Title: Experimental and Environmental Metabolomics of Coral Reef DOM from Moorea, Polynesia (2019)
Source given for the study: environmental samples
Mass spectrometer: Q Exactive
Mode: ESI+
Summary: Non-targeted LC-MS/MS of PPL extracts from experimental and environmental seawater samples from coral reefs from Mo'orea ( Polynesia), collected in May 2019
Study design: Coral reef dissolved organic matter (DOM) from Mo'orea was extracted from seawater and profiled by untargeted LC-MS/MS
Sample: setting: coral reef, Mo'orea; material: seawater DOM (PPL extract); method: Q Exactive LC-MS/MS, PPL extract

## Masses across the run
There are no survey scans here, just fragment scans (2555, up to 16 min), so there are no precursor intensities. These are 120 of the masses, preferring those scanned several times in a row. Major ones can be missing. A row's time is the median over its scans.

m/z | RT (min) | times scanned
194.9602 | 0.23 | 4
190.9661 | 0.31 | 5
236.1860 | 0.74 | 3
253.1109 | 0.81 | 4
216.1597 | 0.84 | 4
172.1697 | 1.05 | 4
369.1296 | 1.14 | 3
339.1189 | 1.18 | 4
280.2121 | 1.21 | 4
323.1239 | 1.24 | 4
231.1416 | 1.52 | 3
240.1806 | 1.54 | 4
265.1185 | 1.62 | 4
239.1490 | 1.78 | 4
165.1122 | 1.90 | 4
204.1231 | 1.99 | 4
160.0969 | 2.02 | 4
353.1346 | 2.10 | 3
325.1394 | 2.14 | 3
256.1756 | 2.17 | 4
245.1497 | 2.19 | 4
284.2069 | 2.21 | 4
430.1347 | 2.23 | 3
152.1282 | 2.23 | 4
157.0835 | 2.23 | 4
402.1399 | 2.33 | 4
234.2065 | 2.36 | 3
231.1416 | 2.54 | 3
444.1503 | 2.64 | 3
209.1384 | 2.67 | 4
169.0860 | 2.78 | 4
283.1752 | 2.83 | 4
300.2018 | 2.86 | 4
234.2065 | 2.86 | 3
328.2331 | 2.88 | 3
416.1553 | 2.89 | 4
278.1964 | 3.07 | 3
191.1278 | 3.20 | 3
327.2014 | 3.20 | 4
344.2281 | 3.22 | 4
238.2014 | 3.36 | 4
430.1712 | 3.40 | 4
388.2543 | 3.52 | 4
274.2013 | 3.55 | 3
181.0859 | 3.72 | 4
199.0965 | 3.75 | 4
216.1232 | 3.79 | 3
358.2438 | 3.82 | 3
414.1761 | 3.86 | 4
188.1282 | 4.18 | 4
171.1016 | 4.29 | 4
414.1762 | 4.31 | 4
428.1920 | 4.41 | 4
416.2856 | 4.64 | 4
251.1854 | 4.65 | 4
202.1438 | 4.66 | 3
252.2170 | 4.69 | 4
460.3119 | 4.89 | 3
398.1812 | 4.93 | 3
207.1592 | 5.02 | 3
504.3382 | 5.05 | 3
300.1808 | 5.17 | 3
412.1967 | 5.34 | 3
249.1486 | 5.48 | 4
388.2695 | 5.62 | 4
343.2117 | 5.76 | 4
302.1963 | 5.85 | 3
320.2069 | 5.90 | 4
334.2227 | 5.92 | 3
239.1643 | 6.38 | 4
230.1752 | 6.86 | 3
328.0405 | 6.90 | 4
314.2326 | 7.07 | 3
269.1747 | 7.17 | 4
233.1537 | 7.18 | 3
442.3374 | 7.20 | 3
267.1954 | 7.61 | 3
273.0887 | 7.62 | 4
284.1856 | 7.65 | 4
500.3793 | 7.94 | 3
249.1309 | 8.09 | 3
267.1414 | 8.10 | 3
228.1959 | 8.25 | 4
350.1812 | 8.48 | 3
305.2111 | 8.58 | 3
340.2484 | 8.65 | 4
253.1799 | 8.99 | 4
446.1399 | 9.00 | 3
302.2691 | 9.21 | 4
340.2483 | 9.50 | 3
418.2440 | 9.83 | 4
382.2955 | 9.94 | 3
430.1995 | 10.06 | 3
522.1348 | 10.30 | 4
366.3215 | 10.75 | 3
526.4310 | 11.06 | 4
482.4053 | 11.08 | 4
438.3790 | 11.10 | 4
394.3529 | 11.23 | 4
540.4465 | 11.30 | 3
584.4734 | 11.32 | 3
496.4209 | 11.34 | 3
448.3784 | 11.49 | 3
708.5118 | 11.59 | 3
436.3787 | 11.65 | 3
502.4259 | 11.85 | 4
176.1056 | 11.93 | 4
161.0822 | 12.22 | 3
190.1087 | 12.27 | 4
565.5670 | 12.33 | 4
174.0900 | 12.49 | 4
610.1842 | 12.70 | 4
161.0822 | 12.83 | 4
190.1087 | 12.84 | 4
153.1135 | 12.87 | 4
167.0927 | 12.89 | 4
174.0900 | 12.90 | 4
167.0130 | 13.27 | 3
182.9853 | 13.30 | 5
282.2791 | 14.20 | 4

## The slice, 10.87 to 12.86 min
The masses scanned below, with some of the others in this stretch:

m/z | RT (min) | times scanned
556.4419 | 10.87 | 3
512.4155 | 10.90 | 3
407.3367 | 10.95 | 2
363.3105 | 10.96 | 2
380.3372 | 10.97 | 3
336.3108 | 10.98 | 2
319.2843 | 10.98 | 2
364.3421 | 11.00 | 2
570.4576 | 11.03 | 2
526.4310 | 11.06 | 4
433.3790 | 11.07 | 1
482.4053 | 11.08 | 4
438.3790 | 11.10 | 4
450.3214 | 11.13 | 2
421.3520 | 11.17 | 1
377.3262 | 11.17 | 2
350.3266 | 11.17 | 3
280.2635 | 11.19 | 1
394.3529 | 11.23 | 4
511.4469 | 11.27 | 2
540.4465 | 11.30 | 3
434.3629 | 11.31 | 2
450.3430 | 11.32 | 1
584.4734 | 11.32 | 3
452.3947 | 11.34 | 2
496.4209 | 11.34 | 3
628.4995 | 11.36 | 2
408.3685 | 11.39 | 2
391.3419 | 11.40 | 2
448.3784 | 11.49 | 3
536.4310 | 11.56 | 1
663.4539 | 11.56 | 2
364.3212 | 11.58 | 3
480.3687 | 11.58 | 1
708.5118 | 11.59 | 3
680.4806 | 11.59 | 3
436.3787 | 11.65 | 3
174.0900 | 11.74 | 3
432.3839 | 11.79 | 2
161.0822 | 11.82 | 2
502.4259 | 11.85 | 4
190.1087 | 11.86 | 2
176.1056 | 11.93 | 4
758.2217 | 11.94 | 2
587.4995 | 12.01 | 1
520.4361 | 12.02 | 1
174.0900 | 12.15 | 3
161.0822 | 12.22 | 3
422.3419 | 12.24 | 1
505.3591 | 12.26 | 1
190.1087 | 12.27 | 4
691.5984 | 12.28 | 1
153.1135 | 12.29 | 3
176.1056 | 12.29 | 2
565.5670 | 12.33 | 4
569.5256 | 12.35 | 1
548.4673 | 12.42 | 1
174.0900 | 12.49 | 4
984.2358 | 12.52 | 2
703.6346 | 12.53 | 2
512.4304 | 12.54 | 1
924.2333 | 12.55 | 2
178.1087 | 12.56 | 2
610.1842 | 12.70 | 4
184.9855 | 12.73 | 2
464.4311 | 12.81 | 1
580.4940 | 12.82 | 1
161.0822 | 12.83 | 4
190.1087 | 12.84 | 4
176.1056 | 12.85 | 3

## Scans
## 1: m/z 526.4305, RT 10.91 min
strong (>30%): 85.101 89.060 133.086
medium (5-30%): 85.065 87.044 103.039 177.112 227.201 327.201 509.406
Ion C27H60NO8+, likely [M+NH4]+ of C27H56O8; structure open.
Structure candidates for C27H56O8 [M+NH4]+, most likely first: CCCCCCCCCCCCCOCCOCCOCCOCCOCCOCCOCCO: 0.19; CCCCCCCCCCCC(C)OCCOCCOCCOCCOCCOCCOCCO (in silico): 0.10; other: 0.71
Peak formulas, by exact mass: m/z 509.406 C27H57O8+; m/z 327.201 C14H31O8+; m/z 227.201 C14H27O2+; m/z 103.039 C4H7O3+; m/z 87.044 C4H7O2+; m/z 85.101 C6H13+; m/z 85.065 C5H9O+

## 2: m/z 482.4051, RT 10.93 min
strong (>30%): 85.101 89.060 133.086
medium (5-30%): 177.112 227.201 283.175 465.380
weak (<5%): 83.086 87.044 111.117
Ion C25H56NO7+, likely [M+NH4]+ of C25H52O7; structure open. Likely class: Organooxygen compounds.
Peak formulas, by exact mass: m/z 465.380 C25H53O7+; m/z 283.175 C12H27O7+; m/z 227.201 C14H27O2+; m/z 87.044 C4H7O2+; m/z 85.101 C6H13+; m/z 83.086 C6H11+

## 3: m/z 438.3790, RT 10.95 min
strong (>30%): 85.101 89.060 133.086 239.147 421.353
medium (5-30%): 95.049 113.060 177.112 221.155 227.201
Ion C23H52NO6+, likely [M+NH4]+ of C23H48O6; structure open.
Peak formulas, by exact mass: m/z 421.353 C23H49O6+; m/z 227.201 C14H27O2+; m/z 221.155 C14H21O2+; m/z 113.060 C6H9O2+; m/z 95.049 C6H7O+; m/z 85.101 C6H13+

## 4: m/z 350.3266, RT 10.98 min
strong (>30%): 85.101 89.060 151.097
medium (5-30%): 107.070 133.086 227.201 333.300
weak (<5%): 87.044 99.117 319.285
Ion C19H44NO4+, likely [M+NH4]+ of C19H40O4; structure open.
Structure candidates for C19H40O4 [M+NH4]+, most likely first: 2-[2-(2-tridecoxyethoxy)ethoxy]ethanol, CCCCCCCCCCCCCOCCOCCOCCO: 0.46; 2-[2-[2-(11-methyldodecoxy)ethoxy]ethoxy]ethanol, CC(C)CCCCCCCCCCOCCOCCOCCO: 0.05; CCCCCCCCCCCCOCCCOCCOCCO (in silico): 0.03; other: 0.46
Peak formulas, by exact mass: m/z 333.300 C19H41O4+; m/z 151.097 C6H15O4+; m/z 107.070 C4H11O3+; m/z 85.101 C6H13+

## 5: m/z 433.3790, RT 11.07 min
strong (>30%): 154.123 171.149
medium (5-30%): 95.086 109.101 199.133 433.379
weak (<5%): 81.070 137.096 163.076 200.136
Ion formula C27H49N2O2+; adduct and structure open.
Peak formulas, by exact mass: m/z 433.379 C27H49N2O2+ (precursor); m/z 171.149 C9H19N2O+; m/z 163.076 C10H11O2+; m/z 154.123 C9H16NO+; m/z 109.101 C8H13+; m/z 95.086 C7H11+

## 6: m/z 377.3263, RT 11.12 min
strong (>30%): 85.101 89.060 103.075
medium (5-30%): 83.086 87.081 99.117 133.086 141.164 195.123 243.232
Ion C21H45O5+, likely [M+H]+ of C21H44O5; structure open.
Peak formulas, by exact mass: m/z 243.232 C15H31O2+; m/z 195.123 C8H19O5+; m/z 141.164 C10H21+; m/z 103.075 C5H11O2+; m/z 99.117 C7H15+; m/z 87.081 C5H11O+; m/z 85.101 C6H13+; m/z 83.086 C6H11+

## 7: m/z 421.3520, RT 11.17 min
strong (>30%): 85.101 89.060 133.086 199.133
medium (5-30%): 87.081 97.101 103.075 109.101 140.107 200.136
This mass peaks at the same time as that of scan 3, and the two masses fit one molecule, C23H48O6, as [M+NH4]+ there and [M+H]+ here. So this ion is probably C23H49O6+.
Peak formulas, by exact mass: m/z 199.133 C11H19O3+; m/z 109.101 C8H13+; m/z 103.075 C5H11O2+; m/z 97.101 C7H13+; m/z 87.081 C5H11O+; m/z 85.101 C6H13+

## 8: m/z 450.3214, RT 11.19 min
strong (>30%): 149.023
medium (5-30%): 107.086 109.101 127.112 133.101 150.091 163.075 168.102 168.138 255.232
Ion formula C26H44NO5+; adduct and structure open.
Peak formulas, by exact mass: m/z 255.232 C16H31O2+; m/z 168.138 C10H18NO+; m/z 168.102 C9H14NO2+; m/z 163.075 C10H11O2+; m/z 150.091 C9H12NO+; m/z 149.023 C8H5O3+; m/z 133.101 C10H13+; m/z 127.112 C8H15O+; m/z 109.101 C8H13+; m/z 107.086 C8H11+

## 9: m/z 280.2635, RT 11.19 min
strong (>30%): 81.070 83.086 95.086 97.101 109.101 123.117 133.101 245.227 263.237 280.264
Ion formula C18H34NO+; adduct and structure open.
Peak formulas, by exact mass: m/z 280.264 C18H34NO+ (precursor); m/z 263.237 C18H31O+; m/z 245.227 C18H29+; m/z 133.101 C10H13+; m/z 123.117 C9H15+; m/z 109.101 C8H13+; m/z 97.101 C7H13+; m/z 95.086 C7H11+; m/z 83.086 C6H11+; m/z 81.070 C6H9+

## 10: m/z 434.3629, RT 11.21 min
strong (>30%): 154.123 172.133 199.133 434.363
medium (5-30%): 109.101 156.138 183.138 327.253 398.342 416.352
Ion formula C27H48NO3+; adduct and structure open.
Peak formulas, by exact mass: m/z 434.363 C27H48NO3+ (precursor); m/z 416.352 C27H46NO2+; m/z 398.342 C27H44NO+; m/z 199.133 C11H19O3+; m/z 183.138 C11H19O2+; m/z 172.133 C9H18NO2+; m/z 156.138 C9H18NO+; m/z 154.123 C9H16NO+; m/z 109.101 C8H13+

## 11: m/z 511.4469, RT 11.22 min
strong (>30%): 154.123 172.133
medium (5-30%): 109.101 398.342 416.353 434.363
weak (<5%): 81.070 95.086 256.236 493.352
Ion formula C30H59N2O4+; adduct and structure open.
Peak formulas, by exact mass: m/z 434.363 C27H48NO3+; m/z 416.353 C27H46NO2+; m/z 398.342 C27H44NO+; m/z 172.133 C9H18NO2+; m/z 154.123 C9H16NO+; m/z 109.101 C8H13+; m/z 81.070 C6H9+

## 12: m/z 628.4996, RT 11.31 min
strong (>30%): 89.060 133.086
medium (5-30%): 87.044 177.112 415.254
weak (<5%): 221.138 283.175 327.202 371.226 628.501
Ion C32H70NO10+, likely [M+NH4]+ of C32H66O10; structure open. Likely class: Organooxygen compounds.
Structure candidates for C32H66O10 [M+NH4]+, most likely first: CCCCCCCCCCCCCCOCCOCCOCCOCCOCCOCCOCCOCCOCCO: 0.50; other: 0.50
Peak formulas, by exact mass: m/z 628.501 C32H70NO10+ (precursor); m/z 415.254 C18H39O10+; m/z 177.112 C8H17O4+; m/z 133.086 C6H13O3+; m/z 89.060 C4H9O2+; m/z 87.044 C4H7O2+

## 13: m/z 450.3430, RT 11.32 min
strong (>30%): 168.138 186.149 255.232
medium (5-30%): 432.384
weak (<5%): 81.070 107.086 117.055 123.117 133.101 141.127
Tentative composition C23H48NO7+. This ion alone may not settle the call.
Peak formulas, by exact mass: m/z 255.232 C16H31O2+; m/z 186.149 C10H20NO2+; m/z 168.138 C10H18NO+; m/z 141.127 C9H17O+; m/z 81.070 C6H9+

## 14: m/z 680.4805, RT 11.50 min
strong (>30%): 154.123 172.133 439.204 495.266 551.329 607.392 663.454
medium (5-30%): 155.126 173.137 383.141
Ion formula C42H67NO4P+; adduct and structure open. Likely class: Organic phosphoric acids and derivatives.
Peak formulas, by exact mass: m/z 663.454 C42H64O4P+; m/z 607.392 C38H56O4P+; m/z 551.329 C34H48O4P+; m/z 495.266 C30H40O4P+; m/z 439.204 C26H32O4P+; m/z 383.141 C22H24O4P+; m/z 154.123 C9H16NO+

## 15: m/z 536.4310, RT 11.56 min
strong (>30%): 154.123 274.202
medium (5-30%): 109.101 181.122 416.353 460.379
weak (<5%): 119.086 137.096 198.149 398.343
Ion formula C32H58NO5+; adduct and structure open.
Peak formulas, by exact mass: m/z 460.379 C29H50NO3+; m/z 416.353 C27H46NO2+; m/z 274.202 C14H28NO4+; m/z 198.149 C11H20NO2+; m/z 181.122 C11H17O2+; m/z 154.123 C9H16NO+; m/z 137.096 C9H13O+; m/z 109.101 C8H13+

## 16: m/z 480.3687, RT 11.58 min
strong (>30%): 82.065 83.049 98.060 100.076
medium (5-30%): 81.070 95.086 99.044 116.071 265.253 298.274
Tentative composition C28H50NO5+. This ion alone may not settle the call.
Peak formulas, by exact mass: m/z 298.274 C18H36NO2+; m/z 265.253 C18H33O+; m/z 116.071 C5H10NO2+; m/z 100.076 C5H10NO+; m/z 99.044 C5H7O2+; m/z 98.060 C5H8NO+; m/z 95.086 C7H11+; m/z 83.049 C5H7O+; m/z 82.065 C5H8N+; m/z 81.070 C6H9+

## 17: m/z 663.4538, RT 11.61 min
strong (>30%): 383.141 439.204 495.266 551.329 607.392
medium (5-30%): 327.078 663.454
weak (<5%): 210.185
C42H63O4P, seen as [M+H]+. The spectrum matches Tris(2,4-di-tert-butylphenyl)phosphate, CC(C)(C)c1ccc(OP(=O)(Oc2ccc(C(C)(C)C)cc2C(C)(C)C)Oc2ccc(C(C)(C)C)cc2C(C)(C)C)c(C(C)(C)C)c1 (MSI level 2).
Peak formulas, by exact mass: m/z 663.454 C42H64O4P+ (precursor); m/z 607.392 C38H56O4P+; m/z 551.329 C34H48O4P+; m/z 495.266 C30H40O4P+; m/z 439.204 C26H32O4P+; m/z 383.141 C22H24O4P+

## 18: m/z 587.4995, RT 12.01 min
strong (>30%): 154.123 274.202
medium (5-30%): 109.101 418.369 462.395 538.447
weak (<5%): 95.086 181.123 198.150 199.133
Tentative composition C33H67N2O6+. This ion alone may not settle the call.
Peak formulas, by exact mass: m/z 538.447 C32H60NO5+; m/z 274.202 C14H28NO4+; m/z 154.123 C9H16NO+; m/z 109.101 C8H13+

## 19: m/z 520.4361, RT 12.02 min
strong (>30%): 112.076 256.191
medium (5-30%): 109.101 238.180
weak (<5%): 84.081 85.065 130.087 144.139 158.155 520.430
Tentative composition C32H58NO4+.
Peak formulas, by exact mass: m/z 256.191 C14H26NO3+; m/z 238.180 C14H24NO2+; m/z 112.076 C6H10NO+; m/z 109.101 C8H13+; m/z 84.081 C5H10N+

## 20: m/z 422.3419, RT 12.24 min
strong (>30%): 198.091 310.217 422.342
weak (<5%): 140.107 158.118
Ion C29H44NO+, likely [M+H]+ of C29H43NO; structure open.
Peak formulas, by exact mass: m/z 422.342 C29H44NO+ (precursor); m/z 310.217 C21H28NO+; m/z 198.091 C13H12NO+

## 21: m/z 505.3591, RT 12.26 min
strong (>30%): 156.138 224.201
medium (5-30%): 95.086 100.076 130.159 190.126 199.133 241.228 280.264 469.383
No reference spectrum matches. No formula scored well. Losses from the precursor: HCl to 469.383. By mass alone: 156.138 C9H18NO+, 130.159 C8H20N+, 100.076 C5H10NO+, 95.086 C7H11+.

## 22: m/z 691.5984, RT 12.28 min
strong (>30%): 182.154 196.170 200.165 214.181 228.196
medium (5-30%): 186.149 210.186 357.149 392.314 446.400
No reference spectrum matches. Candidate ion formulas, none certain: C42H79N2O5+ 0.68. Under C42H79N2O5+: assigned ions: 446.400 C29H52NO2+, 228.196 C13H26NO2+, 214.181 C12H24NO2+, 210.186 C13H24NO+, 200.165 C11H22NO2+, 196.170 C12H22NO+, 186.149 C10H20NO2+, 182.154 C11H20NO+.

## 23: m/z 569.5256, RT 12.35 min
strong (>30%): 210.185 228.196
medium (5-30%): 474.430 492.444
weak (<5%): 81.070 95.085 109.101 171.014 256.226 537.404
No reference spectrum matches. Candidate ion formulas, none certain: C34H69N2O4+ 0.87. Under C34H69N2O4+: assigned product ions: 474.430 C31H56NO2+, 228.196 C13H26NO2+, 210.185 C13H24NO+.

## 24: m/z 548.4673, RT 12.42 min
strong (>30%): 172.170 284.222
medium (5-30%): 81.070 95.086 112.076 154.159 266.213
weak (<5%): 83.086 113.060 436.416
Ion formula C34H62NO4+; adduct and structure open.
Peak formulas, by exact mass: m/z 284.222 C16H30NO3+; m/z 266.213 C16H28NO2+; m/z 172.170 C10H22NO+; m/z 154.159 C10H20N+; m/z 112.076 C6H10NO+; m/z 95.086 C7H11+; m/z 81.070 C6H9+

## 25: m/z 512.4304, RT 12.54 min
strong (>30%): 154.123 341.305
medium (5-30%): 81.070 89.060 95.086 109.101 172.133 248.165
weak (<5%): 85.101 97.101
Tentative composition C30H58NO5+. This ion alone may not settle the call.
Peak formulas, by exact mass: m/z 341.305 C21H41O3+; m/z 248.165 C15H22NO2+; m/z 172.133 C9H18NO2+; m/z 154.123 C9H16NO+; m/z 109.101 C8H13+; m/z 95.086 C7H11+; m/z 85.101 C6H13+; m/z 81.070 C6H9+

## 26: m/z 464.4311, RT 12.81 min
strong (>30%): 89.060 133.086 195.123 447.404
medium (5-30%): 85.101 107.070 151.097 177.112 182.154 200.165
Ion formula C26H58NO5+; adduct and structure open.
Peak formulas, by exact mass: m/z 447.404 C26H55O5+; m/z 200.165 C11H22NO2+; m/z 195.123 C8H19O5+; m/z 182.154 C11H20NO+; m/z 151.097 C6H15O4+; m/z 107.070 C4H11O3+; m/z 85.101 C6H13+

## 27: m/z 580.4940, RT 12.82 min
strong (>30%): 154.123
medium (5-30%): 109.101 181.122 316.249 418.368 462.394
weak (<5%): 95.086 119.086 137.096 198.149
Ion C35H66NO5+, likely [M+H]+ of C35H65NO5; structure open.
Structure candidates for C35H65NO5 [M+H]+, most likely first: CCCCCCCCC=CCCCCCCCC(=O)NCC1(CC(=O)OCCOCCOCCCC)CCCCC1 (in silico): 0.17; other: 0.83
Peak formulas, by exact mass: m/z 462.394 C29H52NO3+; m/z 418.368 C27H48NO2+; m/z 316.249 C17H34NO4+; m/z 198.149 C11H20NO2+; m/z 181.122 C11H17O2+; m/z 154.123 C9H16NO+; m/z 109.101 C8H13+

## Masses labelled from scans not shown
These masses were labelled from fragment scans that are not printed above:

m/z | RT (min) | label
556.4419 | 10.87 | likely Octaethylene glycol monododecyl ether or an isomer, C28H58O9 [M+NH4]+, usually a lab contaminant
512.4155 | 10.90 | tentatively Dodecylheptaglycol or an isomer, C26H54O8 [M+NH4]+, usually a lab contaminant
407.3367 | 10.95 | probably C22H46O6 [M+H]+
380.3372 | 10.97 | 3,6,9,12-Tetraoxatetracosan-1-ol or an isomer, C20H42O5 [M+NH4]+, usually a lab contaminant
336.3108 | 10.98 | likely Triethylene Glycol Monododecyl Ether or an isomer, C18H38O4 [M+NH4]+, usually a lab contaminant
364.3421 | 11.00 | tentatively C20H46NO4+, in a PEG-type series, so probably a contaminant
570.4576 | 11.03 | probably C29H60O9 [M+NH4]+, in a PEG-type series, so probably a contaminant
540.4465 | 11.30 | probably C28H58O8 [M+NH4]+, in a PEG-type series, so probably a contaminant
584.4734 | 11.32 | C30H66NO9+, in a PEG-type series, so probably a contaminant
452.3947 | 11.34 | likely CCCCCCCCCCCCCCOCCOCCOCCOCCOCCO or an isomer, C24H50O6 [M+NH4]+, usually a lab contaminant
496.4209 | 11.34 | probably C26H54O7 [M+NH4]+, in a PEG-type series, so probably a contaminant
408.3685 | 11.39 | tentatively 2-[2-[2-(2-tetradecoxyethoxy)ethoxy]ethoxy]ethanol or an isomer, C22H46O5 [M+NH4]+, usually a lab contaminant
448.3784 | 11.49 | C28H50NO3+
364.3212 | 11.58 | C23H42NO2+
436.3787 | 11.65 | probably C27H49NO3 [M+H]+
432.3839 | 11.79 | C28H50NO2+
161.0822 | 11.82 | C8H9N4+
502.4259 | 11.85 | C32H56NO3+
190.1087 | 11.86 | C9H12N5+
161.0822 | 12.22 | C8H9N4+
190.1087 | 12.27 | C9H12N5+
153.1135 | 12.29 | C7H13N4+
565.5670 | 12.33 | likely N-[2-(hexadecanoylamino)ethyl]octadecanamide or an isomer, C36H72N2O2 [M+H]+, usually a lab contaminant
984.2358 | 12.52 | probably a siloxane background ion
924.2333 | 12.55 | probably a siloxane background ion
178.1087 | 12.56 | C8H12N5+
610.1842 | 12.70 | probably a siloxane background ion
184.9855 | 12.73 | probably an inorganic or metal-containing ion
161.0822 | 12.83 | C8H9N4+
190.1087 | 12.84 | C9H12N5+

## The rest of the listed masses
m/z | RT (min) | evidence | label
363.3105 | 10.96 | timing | probably [M+H]+ of the molecule that gives 380.3372 (3,6,9,12-Tetraoxatetracosan-1-ol or an isomer), usually a lab contaminant
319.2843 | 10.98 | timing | probably [M+H]+ of the molecule that gives 336.3108 (likely Triethylene Glycol Monododecyl Ether or an isomer), usually a lab contaminant
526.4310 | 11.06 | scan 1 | probably C27H56O8 [M+NH4]+, in a PEG-type series, so probably a contaminant
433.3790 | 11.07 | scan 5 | C27H49N2O2+
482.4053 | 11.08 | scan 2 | probably C25H52O7 [M+NH4]+, in a PEG-type series, so probably a contaminant
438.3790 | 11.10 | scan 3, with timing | probably [M+NH4]+ of the molecule that gives 421.3520 (C23H48O6)
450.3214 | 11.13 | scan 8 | C26H44NO5+
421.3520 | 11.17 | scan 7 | probably C23H48O6 [M+H]+
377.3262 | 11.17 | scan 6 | probably C21H44O5 [M+H]+
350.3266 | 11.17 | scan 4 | probably C19H40O4 [M+NH4]+, in a PEG-type series, so probably a contaminant
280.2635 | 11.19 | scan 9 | C18H34NO+
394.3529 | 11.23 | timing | probably [M+NH4]+ of the molecule that gives 377.3262 (C21H44O5)
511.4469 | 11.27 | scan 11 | C30H59N2O4+
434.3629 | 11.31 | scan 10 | C27H48NO3+
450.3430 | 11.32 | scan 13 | tentatively C23H48NO7+
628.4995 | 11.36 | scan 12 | probably C32H66O10 [M+NH4]+, in a PEG-type series, so probably a contaminant
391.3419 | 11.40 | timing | probably [M+H]+ of the molecule that gives 408.3685 (C22H46O5), usually a lab contaminant
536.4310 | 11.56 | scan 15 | C32H58NO5+
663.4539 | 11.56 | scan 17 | putatively Tris(2,4-di-tert-butylphenyl)phosphate, C42H63O4P [M+H]+, usually a lab contaminant
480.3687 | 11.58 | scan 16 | tentatively C28H50NO5+
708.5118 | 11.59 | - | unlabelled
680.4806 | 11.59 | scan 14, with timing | probably [M+NH4]+ of the molecule that gives 663.4539 (putatively Tris(2,4-di-tert-butylphenyl)phosphate), usually a lab contaminant
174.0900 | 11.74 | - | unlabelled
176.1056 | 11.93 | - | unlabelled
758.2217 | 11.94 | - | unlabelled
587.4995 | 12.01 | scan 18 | tentatively C33H67N2O6+
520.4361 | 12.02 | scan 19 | tentatively C32H58NO4+
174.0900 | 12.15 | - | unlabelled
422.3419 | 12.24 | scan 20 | probably C29H43NO [M+H]+
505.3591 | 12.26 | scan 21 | unlabelled
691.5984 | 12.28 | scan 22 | unlabelled
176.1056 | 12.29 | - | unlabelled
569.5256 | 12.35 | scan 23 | unlabelled
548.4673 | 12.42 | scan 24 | C34H62NO4+
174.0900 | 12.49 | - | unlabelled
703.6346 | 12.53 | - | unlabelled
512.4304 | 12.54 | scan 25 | tentatively C30H58NO5+
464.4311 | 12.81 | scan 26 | C26H58NO5+
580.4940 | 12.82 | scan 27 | probably C35H65NO5 [M+H]+
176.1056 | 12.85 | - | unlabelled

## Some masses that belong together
- At 10.97 min, 2 masses probably come from one molecule, 3,6,9,12-Tetraoxatetracosan-1-ol or an isomer (C20H42O5), usually a lab contaminant: 380.3372 [M+NH4]+ and 363.3105 [M+H]+.
- At 10.98 min, 2 masses probably come from one molecule, likely Triethylene Glycol Monododecyl Ether or an isomer (C18H38O4), usually a lab contaminant: 336.3108 [M+NH4]+ and 319.2843 [M+H]+.
- At 11.17 min, 2 masses probably come from one molecule, C23H48O6: 421.3520 [M+H]+ and 438.3790 [M+NH4]+.
- At 11.17 min, 2 masses probably come from one molecule, C21H44O5: 377.3262 [M+H]+ and 394.3529 [M+NH4]+.
- At 11.39 min, 2 masses probably come from one molecule, tentatively 2-[2-[2-(2-tetradecoxyethoxy)ethoxy]ethoxy]ethanol or an isomer (C22H46O5), usually a lab contaminant: 408.3685 [M+NH4]+ and 391.3419 [M+H]+.
- At 11.56 min, 2 masses probably come from one molecule, putatively Tris(2,4-di-tert-butylphenyl)phosphate (C42H63O4P), usually a lab contaminant: 663.4539 [M+H]+ and 680.4806 [M+NH4]+.